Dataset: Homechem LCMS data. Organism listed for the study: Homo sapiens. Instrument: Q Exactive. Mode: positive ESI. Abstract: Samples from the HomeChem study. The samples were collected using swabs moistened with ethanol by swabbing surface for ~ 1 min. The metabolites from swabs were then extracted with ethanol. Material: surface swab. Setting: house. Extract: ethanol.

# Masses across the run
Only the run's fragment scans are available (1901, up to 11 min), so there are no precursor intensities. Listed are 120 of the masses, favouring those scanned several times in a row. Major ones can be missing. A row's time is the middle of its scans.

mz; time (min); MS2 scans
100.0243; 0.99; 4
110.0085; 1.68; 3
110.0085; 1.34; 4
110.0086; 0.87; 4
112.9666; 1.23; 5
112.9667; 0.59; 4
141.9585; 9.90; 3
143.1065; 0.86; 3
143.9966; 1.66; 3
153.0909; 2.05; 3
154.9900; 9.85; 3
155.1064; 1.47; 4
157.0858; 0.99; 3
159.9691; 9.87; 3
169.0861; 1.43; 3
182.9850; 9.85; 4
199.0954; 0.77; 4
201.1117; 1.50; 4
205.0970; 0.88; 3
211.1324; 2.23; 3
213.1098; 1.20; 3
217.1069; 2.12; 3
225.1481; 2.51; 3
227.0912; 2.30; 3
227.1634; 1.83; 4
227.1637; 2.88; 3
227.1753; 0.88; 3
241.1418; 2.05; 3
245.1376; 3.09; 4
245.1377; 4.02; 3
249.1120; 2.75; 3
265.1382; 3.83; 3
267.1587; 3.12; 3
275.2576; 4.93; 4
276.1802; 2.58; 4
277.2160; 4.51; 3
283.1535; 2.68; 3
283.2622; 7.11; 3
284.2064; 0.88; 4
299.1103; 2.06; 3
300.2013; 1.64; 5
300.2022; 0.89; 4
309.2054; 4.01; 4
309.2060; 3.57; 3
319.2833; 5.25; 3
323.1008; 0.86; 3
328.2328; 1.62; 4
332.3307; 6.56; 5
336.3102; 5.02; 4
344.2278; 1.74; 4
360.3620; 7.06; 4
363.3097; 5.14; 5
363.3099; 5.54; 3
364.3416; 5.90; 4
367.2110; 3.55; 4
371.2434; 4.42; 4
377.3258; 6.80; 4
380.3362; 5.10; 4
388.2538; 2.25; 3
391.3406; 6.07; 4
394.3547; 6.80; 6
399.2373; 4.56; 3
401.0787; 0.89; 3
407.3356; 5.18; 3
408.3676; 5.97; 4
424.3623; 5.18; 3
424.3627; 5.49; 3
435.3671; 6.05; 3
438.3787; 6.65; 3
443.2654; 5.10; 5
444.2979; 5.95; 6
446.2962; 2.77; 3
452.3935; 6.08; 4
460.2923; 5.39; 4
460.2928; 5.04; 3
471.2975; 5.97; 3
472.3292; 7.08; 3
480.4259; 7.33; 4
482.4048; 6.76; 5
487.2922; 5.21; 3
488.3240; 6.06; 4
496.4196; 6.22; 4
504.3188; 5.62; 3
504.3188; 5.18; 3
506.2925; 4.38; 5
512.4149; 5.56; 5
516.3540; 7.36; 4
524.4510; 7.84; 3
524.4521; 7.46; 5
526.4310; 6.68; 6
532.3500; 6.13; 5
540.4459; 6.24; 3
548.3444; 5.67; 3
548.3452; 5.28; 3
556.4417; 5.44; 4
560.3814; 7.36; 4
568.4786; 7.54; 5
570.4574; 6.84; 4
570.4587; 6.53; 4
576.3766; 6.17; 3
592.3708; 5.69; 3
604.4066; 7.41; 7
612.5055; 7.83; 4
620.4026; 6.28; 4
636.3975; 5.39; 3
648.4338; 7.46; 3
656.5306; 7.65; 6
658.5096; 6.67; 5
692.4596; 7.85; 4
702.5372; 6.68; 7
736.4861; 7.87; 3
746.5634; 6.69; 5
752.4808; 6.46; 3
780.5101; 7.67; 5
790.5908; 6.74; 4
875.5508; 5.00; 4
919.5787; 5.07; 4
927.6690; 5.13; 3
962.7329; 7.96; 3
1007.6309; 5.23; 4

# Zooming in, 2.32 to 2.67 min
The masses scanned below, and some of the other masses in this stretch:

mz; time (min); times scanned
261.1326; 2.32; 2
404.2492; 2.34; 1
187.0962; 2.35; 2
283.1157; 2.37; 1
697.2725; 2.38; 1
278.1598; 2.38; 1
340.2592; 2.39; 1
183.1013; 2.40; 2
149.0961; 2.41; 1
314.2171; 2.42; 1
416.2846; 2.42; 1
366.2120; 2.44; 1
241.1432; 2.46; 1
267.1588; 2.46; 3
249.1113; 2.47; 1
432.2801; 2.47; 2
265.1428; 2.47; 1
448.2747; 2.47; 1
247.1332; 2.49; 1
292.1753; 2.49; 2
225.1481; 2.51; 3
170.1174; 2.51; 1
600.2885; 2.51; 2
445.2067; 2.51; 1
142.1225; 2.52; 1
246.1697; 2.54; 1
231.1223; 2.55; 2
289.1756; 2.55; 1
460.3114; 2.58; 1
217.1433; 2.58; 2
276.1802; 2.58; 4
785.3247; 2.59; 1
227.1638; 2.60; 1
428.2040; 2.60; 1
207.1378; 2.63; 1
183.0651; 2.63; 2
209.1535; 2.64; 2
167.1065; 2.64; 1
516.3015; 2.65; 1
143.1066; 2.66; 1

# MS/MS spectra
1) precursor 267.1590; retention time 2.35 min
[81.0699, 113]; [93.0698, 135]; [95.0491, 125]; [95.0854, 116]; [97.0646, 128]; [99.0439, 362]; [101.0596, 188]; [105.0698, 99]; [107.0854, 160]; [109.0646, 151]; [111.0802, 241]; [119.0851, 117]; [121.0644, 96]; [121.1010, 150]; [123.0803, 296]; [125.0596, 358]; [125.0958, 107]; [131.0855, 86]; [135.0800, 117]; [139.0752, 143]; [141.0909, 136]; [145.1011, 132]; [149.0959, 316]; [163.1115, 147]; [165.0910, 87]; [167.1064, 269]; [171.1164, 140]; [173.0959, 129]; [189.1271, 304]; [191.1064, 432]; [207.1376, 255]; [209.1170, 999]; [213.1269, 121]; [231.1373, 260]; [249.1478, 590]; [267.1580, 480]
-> Ion formula C15H23O4+; adduct and structure open.
Assigned peaks:
267.1580 C15H23O4+ precursor
249.1478 C15H21O3+
231.1373 C15H19O2+
213.1269 C15H17O+
209.1170 C12H17O3+
207.1376 C13H19O2+
191.1064 C12H15O2+
189.1271 C13H17O+
173.0959 C12H13O+
171.1164 C13H15+
167.1064 C10H15O2+
165.0910 C10H13O2+
163.1115 C11H15O+
149.0959 C10H13O+
145.1011 C11H13+
141.0909 C8H13O2+
139.0752 C8H11O2+
135.0800 C9H11O+
131.0855 C10H11+
125.0958 C8H13O+
125.0596 C7H9O2+
123.0803 C8H11O+
121.1010 C9H13+
121.0644 C8H9O+
119.0851 C9H11+
111.0802 C7H11O+
109.0646 C7H9O+
107.0854 C8H11+
105.0698 C8H9+
101.0596 C5H9O2+
99.0439 C5H7O2+
97.0646 C6H9O+
95.0854 C7H11+
95.0491 C6H7O+
93.0698 C7H9+
81.0699 C6H9+

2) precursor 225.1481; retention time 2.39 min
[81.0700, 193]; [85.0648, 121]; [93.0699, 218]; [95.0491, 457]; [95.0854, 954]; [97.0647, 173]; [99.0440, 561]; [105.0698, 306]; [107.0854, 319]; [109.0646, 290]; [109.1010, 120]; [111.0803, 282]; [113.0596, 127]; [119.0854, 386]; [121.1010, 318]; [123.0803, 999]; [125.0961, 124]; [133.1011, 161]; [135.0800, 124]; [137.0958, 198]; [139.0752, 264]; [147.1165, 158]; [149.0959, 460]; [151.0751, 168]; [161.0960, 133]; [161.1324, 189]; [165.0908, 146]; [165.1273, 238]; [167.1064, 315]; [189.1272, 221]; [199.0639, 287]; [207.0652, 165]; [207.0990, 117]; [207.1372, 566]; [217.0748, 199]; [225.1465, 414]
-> C13H21O3+; most likely C13H20O3 as [M+H]+. No structure assigned.
Assigned peaks:
225.1465 C13H21O3+ precursor
207.1372 C13H19O2+
189.1272 C13H17O+
167.1064 C10H15O2+
165.1273 C11H17O+
165.0908 C10H13O2+
161.1324 C12H17+
161.0960 C11H13O+
151.0751 C9H11O2+
149.0959 C10H13O+
147.1165 C11H15+
139.0752 C8H11O2+
137.0958 C9H13O+
135.0800 C9H11O+
133.1011 C10H13+
125.0961 C8H13O+
123.0803 C8H11O+
121.1010 C9H13+
119.0854 C9H11+
113.0596 C6H9O2+
111.0803 C7H11O+
109.1010 C8H13+
109.0646 C7H9O+
107.0854 C8H11+
105.0698 C8H9+
99.0440 C5H7O2+
97.0647 C6H9O+
95.0854 C7H11+
95.0491 C6H7O+
93.0699 C7H9+
85.0648 C5H9O+
81.0700 C6H9+

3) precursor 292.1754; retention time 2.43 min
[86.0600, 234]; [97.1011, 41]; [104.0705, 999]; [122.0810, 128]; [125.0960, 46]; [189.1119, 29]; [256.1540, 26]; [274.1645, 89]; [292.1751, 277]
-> C13H26NO6+; most likely C13H25NO6 as [M+H]+. No structure assigned.
Chance of each structure for C13H25NO6 [M+H]+:
O=C(O)CCCCCCCC(=O)NC(CO)(CO)CO (in silico), p=20%
none of these, p=80%
Assigned peaks:
292.1751 C13H26NO6+ precursor
274.1645 C13H24NO5+
125.0960 C8H13O+
122.0810 C4H12NO3+
104.0705 C4H10NO2+
97.1011 C7H13+
86.0600 C4H8NO+

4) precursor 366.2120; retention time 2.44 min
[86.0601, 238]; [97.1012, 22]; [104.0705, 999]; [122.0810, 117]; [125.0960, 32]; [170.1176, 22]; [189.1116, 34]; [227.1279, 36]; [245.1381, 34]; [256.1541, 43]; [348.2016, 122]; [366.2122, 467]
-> Ion formula C16H32NO8+; adduct and structure open.
Assigned peaks:
366.2122 C16H32NO8+ precursor
348.2016 C16H30NO7+
256.1541 C13H22NO4+
122.0810 C4H12NO3+
104.0705 C4H10NO2+
86.0601 C4H8NO+

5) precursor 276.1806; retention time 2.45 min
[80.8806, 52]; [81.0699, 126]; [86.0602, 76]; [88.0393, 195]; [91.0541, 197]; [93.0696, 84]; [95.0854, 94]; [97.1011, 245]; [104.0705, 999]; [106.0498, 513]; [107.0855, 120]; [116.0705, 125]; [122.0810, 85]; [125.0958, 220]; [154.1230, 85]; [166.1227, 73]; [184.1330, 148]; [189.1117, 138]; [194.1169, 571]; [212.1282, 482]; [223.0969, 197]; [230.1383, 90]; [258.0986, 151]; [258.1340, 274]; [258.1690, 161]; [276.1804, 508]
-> C13H26NO5+; most likely C13H25NO5 as [M+H]+. No structure assigned.
Chance of each structure for C13H25NO5 [M+H]+:
3-hydroxydecanoyl serine, CCCCCCCC(O)CC(=O)NC(CO)C(=O)O, p=12%
O=C(CCCCCCCCCO)NC(CO)C(=O)O (in silico), p=4%
none of these, p=84%
Assigned peaks:
276.1804 C13H26NO5+ precursor
258.1690 C13H24NO4+
230.1383 C11H20NO4+
212.1282 C11H18NO3+
194.1169 C11H16NO2+
189.1117 C9H17O4+
184.1330 C10H18NO2+
166.1227 C10H16NO+
154.1230 C9H16NO+
125.0958 C8H13O+
122.0810 C4H12NO3+
116.0705 C5H10NO2+
107.0855 C8H11+
106.0498 C3H8NO3+
104.0705 C4H10NO2+
97.1011 C7H13+
95.0854 C7H11+
93.0696 C7H9+
91.0541 C7H7+
88.0393 C3H6NO2+
86.0602 C4H8NO+
81.0699 C6H9+

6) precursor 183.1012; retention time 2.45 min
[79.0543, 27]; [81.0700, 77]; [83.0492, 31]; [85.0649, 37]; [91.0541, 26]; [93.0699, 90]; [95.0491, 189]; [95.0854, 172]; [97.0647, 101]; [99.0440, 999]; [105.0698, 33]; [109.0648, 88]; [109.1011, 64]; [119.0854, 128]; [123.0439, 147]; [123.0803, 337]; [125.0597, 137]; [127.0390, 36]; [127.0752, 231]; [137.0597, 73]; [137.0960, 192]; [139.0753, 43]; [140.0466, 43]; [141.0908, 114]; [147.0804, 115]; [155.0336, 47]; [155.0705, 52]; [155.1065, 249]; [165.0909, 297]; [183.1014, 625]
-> Ion formula C10H15O3+; adduct and structure open.
Assigned peaks:
183.1014 C10H15O3+ precursor
165.0909 C10H13O2+
155.1065 C9H15O2+
155.0705 C8H11O3+
147.0804 C10H11O+
141.0908 C8H13O2+
139.0753 C8H11O2+
137.0960 C9H13O+
137.0597 C8H9O2+
127.0752 C7H11O2+
125.0597 C7H9O2+
123.0803 C8H11O+
123.0439 C7H7O2+
119.0854 C9H11+
109.1011 C8H13+
109.0648 C7H9O+
99.0440 C5H7O2+
97.0647 C6H9O+
95.0854 C7H11+
95.0491 C6H7O+
93.0699 C7H9+
81.0700 C6H9+

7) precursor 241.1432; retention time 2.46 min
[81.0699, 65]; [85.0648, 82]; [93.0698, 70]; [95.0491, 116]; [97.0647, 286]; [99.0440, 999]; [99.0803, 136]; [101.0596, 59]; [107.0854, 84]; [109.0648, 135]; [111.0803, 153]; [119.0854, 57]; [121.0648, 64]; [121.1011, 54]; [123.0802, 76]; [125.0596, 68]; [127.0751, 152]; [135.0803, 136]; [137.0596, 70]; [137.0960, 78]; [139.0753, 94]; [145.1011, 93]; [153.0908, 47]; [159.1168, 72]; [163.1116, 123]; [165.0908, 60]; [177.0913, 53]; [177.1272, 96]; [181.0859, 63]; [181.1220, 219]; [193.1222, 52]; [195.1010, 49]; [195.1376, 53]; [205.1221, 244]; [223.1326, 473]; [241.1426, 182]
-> Ion formula C13H21O4+; adduct and structure open.
Assigned peaks:
241.1426 C13H21O4+ precursor
223.1326 C13H19O3+
205.1221 C13H17O2+
195.1376 C12H19O2+
195.1010 C11H15O3+
193.1222 C12H17O2+
181.1220 C11H17O2+
181.0859 C10H13O3+
177.1272 C12H17O+
177.0913 C11H13O2+
165.0908 C10H13O2+
163.1116 C11H15O+
159.1168 C12H15+
153.0908 C9H13O2+
145.1011 C11H13+
139.0753 C8H11O2+
137.0960 C9H13O+
137.0596 C8H9O2+
135.0803 C9H11O+
127.0751 C7H11O2+
125.0596 C7H9O2+
123.0802 C8H11O+
121.1011 C9H13+
121.0648 C8H9O+
119.0854 C9H11+
111.0803 C7H11O+
109.0648 C7H9O+
107.0854 C8H11+
101.0596 C5H9O2+
99.0803 C6H11O+
99.0440 C5H7O2+
97.0647 C6H9O+
95.0491 C6H7O+
93.0698 C7H9+
85.0648 C5H9O+
81.0699 C6H9+

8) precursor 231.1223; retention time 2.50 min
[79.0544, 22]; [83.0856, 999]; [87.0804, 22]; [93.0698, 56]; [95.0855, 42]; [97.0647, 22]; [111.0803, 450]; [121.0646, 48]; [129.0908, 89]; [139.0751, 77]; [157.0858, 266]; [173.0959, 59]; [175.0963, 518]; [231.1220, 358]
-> Ion formula C11H19O5+; adduct and structure open.
Chance of each structure for C11H18O5 [M+H]+:
8-(oxiran-2-ylmethoxy)-8-oxooctanoic acid, O=C(O)CCCCCCC(=O)OCC1CO1, p=24%
O=C1CCCCCCC(=O)OC(CO)CO1 (in silico), p=3%
none of these, p=73%
Assigned peaks:
231.1220 C11H19O5+ precursor
175.0963 C8H15O4+
157.0858 C8H13O3+
139.0751 C8H11O2+
129.0908 C7H13O2+
121.0646 C8H9O+
111.0803 C7H11O+
95.0855 C7H11+
93.0698 C7H9+
83.0856 C6H11+

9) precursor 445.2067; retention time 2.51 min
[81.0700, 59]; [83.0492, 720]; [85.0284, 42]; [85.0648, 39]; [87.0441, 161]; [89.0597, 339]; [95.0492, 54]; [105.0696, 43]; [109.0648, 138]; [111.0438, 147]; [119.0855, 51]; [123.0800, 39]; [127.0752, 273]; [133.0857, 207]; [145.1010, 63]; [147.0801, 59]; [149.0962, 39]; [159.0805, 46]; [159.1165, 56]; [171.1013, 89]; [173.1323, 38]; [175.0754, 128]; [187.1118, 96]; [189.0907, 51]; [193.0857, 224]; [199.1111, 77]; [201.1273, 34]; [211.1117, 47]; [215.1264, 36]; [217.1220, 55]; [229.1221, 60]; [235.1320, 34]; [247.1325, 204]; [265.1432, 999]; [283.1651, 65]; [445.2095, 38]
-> C21H33O10+; most likely C21H32O10 as [M+H]+. No structure assigned.
Assigned peaks:
445.2095 C21H33O10+ precursor
265.1432 C15H21O4+
247.1325 C15H19O3+
229.1221 C15H17O2+
217.1220 C14H17O2+
211.1117 C15H15O+
199.1111 C14H15O+
193.0857 C11H13O3+
189.0907 C12H13O2+
187.1118 C13H15O+
175.0754 C11H11O2+
171.1013 C9H15O3+
159.1165 C12H15+
159.0805 C11H11O+
147.0801 C10H11O+
145.1010 C11H13+
133.0857 C6H13O3+
127.0752 C7H11O2+
119.0855 C9H11+
111.0438 C6H7O2+
109.0648 C7H9O+
105.0696 C8H9+
95.0492 C6H7O+
89.0597 C4H9O2+
87.0441 C4H7O2+
85.0284 C4H5O2+
83.0492 C5H7O+
81.0700 C6H9+

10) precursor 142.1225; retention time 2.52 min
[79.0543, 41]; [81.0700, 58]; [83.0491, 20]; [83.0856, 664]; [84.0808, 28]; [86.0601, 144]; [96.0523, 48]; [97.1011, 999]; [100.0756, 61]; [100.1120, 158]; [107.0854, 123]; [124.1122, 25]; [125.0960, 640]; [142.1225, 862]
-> Ion formula C8H16NO+; adduct and structure open.
Assigned peaks:
142.1225 C8H16NO+ precursor
125.0960 C8H13O+
107.0854 C8H11+
100.1120 C6H14N+
100.0756 C5H10NO+
97.1011 C7H13+
86.0601 C4H8NO+
83.0856 C6H11+
81.0700 C6H9+
79.0543 C6H7+

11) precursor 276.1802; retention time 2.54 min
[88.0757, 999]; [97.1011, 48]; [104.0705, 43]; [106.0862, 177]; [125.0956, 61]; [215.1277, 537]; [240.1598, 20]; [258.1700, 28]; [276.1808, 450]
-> C13H26NO5+; most likely C13H25NO5 as [M+H]+. No structure assigned.
Chance of each structure for C13H25NO5 [M+H]+:
O=C(O)CCCCCCCC(=O)OCCNCCO (in silico), p=20%
none of these, p=80%
Assigned peaks:
276.1808 C13H26NO5+ precursor
215.1277 C11H19O4+
125.0956 C8H13O+
106.0862 C4H12NO2+
104.0705 C4H10NO2+
97.1011 C7H13+
88.0757 C4H10NO+

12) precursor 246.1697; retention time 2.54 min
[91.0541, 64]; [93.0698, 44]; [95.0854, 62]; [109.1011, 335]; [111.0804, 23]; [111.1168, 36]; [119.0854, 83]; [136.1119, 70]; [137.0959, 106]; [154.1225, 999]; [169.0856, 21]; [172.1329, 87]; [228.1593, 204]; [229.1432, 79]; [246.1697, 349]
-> Ion formula C12H24NO4+; adduct and structure open.
Assigned peaks:
246.1697 C12H24NO4+ precursor
229.1432 C12H21O4+
228.1593 C12H22NO3+
172.1329 C9H18NO2+
154.1225 C9H16NO+
137.0959 C9H13O+
136.1119 C9H14N+
119.0854 C9H11+
109.1011 C8H13+
95.0854 C7H11+
93.0698 C7H9+
91.0541 C7H7+

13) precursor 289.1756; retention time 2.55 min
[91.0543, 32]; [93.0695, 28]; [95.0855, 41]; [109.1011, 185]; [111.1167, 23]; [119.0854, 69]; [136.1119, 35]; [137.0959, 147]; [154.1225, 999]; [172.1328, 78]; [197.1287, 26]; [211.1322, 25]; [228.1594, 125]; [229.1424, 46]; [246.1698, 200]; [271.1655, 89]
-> C13H25N2O5+; most likely C13H24N2O5 as [M+H]+. No structure assigned.
Assigned peaks:
271.1655 C13H23N2O4+
246.1698 C12H24NO4+
229.1424 C12H21O4+
228.1594 C12H22NO3+
172.1328 C9H18NO2+
154.1225 C9H16NO+
137.0959 C9H13O+
119.0854 C9H11+
109.1011 C8H13+
95.0855 C7H11+

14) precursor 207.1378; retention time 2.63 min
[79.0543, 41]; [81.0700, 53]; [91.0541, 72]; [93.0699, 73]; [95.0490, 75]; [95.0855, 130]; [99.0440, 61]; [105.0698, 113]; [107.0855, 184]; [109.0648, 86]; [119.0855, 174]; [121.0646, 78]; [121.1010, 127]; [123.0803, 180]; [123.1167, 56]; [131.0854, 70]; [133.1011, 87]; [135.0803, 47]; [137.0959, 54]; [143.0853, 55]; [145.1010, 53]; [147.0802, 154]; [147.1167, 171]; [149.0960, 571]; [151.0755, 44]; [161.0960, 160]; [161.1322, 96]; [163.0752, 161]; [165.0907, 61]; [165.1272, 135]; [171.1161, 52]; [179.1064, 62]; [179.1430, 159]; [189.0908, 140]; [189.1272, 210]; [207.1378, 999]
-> Ion formula C13H19O2+; adduct and structure open.
Assigned peaks:
207.1378 C13H19O2+ precursor
189.1272 C13H17O+
179.1430 C12H19O+
179.1064 C11H15O2+
171.1161 C13H15+
165.1272 C11H17O+
165.0907 C10H13O2+
163.0752 C10H11O2+
161.1322 C12H17+
161.0960 C11H13O+
151.0755 C9H11O2+
149.0960 C10H13O+
147.1167 C11H15+
147.0802 C10H11O+
145.1010 C11H13+
143.0853 C11H11+
137.0959 C9H13O+
135.0803 C9H11O+
133.1011 C10H13+
131.0854 C10H11+
123.1167 C9H15+
123.0803 C8H11O+
121.1010 C9H13+
121.0646 C8H9O+
119.0855 C9H11+
109.0648 C7H9O+
107.0855 C8H11+
105.0698 C8H9+
99.0440 C5H7O2+
95.0855 C7H11+
95.0490 C6H7O+
93.0699 C7H9+
91.0541 C7H7+
81.0700 C6H9+
79.0543 C6H7+

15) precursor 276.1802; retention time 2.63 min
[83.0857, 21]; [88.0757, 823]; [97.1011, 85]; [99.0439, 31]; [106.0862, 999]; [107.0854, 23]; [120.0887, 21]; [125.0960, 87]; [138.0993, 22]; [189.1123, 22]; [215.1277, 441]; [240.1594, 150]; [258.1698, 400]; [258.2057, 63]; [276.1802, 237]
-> C13H26NO5+; most likely C13H25NO5 as [M+H]+. No structure assigned.
Chance of each structure for C13H25NO5 [M+H]+:
O=C(O)CCCCCCCC(=O)OCCNCCO (in silico), p=19%
O=C(O)CCCCCCCC(=O)N(CCO)CCO (in silico), p=5%
none of these, p=76%
Assigned peaks:
276.1802 C13H26NO5+ precursor
258.1698 C13H24NO4+
240.1594 C13H22NO3+
215.1277 C11H19O4+
125.0960 C8H13O+
106.0862 C4H12NO2+
97.1011 C7H13+
88.0757 C4H10NO+

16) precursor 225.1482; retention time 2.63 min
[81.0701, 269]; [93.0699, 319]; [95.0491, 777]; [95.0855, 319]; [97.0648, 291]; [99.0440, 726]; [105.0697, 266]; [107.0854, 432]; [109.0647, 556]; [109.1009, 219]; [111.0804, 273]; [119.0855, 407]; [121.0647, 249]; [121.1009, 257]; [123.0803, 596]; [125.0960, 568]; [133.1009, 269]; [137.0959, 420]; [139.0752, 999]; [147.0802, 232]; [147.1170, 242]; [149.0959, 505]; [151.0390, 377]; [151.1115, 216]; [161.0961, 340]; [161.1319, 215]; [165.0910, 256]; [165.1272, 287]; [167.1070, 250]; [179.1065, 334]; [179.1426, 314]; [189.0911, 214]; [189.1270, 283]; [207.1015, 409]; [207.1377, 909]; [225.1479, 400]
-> Ion formula C13H21O3+; adduct and structure open.
Assigned peaks:
225.1479 C13H21O3+ precursor
207.1377 C13H19O2+
189.1270 C13H17O+
179.1426 C12H19O+
179.1065 C11H15O2+
167.1070 C10H15O2+
165.1272 C11H17O+
165.0910 C10H13O2+
161.1319 C12H17+
161.0961 C11H13O+
151.1115 C10H15O+
149.0959 C10H13O+
147.1170 C11H15+
147.0802 C10H11O+
139.0752 C8H11O2+
137.0959 C9H13O+
133.1009 C10H13+
125.0960 C8H13O+
123.0803 C8H11O+
121.1009 C9H13+
121.0647 C8H9O+
119.0855 C9H11+
111.0804 C7H11O+
109.1009 C8H13+
109.0647 C7H9O+
107.0854 C8H11+
105.0697 C8H9+
99.0440 C5H7O2+
97.0648 C6H9O+
95.0855 C7H11+
95.0491 C6H7O+
93.0699 C7H9+
81.0701 C6H9+

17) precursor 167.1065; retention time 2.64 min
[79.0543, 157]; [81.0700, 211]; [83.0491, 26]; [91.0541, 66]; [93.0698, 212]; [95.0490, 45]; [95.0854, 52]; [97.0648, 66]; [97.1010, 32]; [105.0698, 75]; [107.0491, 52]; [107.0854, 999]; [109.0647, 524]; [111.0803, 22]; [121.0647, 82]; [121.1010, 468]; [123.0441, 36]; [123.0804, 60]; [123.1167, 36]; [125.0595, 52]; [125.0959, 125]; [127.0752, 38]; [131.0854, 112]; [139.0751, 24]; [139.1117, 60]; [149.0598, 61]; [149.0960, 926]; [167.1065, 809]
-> Ion formula C10H15O2+; adduct and structure open.
Assigned peaks:
167.1065 C10H15O2+ precursor
149.0960 C10H13O+
139.1117 C9H15O+
131.0854 C10H11+
125.0959 C8H13O+
125.0595 C7H9O2+
123.0804 C8H11O+
121.1010 C9H13+
121.0647 C8H9O+
109.0647 C7H9O+
107.0854 C8H11+
107.0491 C7H7O+
105.0698 C8H9+
97.0648 C6H9O+
95.0854 C7H11+
95.0490 C6H7O+
93.0698 C7H9+
91.0541 C7H7+
81.0700 C6H9+
79.0543 C6H7+

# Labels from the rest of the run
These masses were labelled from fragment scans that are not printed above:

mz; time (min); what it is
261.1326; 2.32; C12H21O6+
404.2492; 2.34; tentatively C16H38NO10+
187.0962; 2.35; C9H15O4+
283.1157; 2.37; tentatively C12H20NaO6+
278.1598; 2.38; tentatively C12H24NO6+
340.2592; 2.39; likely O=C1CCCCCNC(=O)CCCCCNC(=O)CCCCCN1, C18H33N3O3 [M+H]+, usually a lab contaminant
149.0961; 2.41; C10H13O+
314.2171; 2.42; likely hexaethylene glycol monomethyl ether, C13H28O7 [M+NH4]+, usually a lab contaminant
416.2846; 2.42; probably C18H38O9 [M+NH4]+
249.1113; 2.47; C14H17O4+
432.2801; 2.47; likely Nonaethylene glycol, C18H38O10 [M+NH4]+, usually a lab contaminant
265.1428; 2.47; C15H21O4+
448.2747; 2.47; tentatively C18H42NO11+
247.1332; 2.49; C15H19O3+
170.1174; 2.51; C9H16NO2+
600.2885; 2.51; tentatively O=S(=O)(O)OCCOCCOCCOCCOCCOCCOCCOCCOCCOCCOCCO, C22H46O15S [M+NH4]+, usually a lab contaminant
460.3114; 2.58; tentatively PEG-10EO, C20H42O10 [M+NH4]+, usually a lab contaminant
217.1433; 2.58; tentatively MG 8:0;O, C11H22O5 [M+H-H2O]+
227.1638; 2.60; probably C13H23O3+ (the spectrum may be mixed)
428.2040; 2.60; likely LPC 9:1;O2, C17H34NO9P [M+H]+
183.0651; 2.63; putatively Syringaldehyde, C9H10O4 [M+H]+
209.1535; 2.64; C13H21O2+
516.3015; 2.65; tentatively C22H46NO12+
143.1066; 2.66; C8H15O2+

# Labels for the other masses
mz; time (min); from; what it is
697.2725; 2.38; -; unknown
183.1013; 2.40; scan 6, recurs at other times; C10H15O3+ (perhaps background, or a peak's tail)
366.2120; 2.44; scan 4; C16H32NO8+
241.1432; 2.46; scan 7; C13H21O4+
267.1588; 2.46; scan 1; C15H23O4+
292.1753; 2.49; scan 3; probably C13H25NO6 [M+H]+
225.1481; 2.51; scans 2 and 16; probably C13H20O3 [M+H]+
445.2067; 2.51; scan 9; probably C21H32O10 [M+H]+
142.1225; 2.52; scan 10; C8H16NO+
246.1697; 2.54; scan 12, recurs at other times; C12H24NO4+ (perhaps background, or a peak's tail)
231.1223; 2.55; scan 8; C11H19O5+
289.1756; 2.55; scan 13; probably C13H24N2O5 [M+H]+
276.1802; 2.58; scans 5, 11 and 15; probably C13H25NO5 [M+H]+
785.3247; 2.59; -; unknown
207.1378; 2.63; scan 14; C13H19O2+
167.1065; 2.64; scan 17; C10H15O2+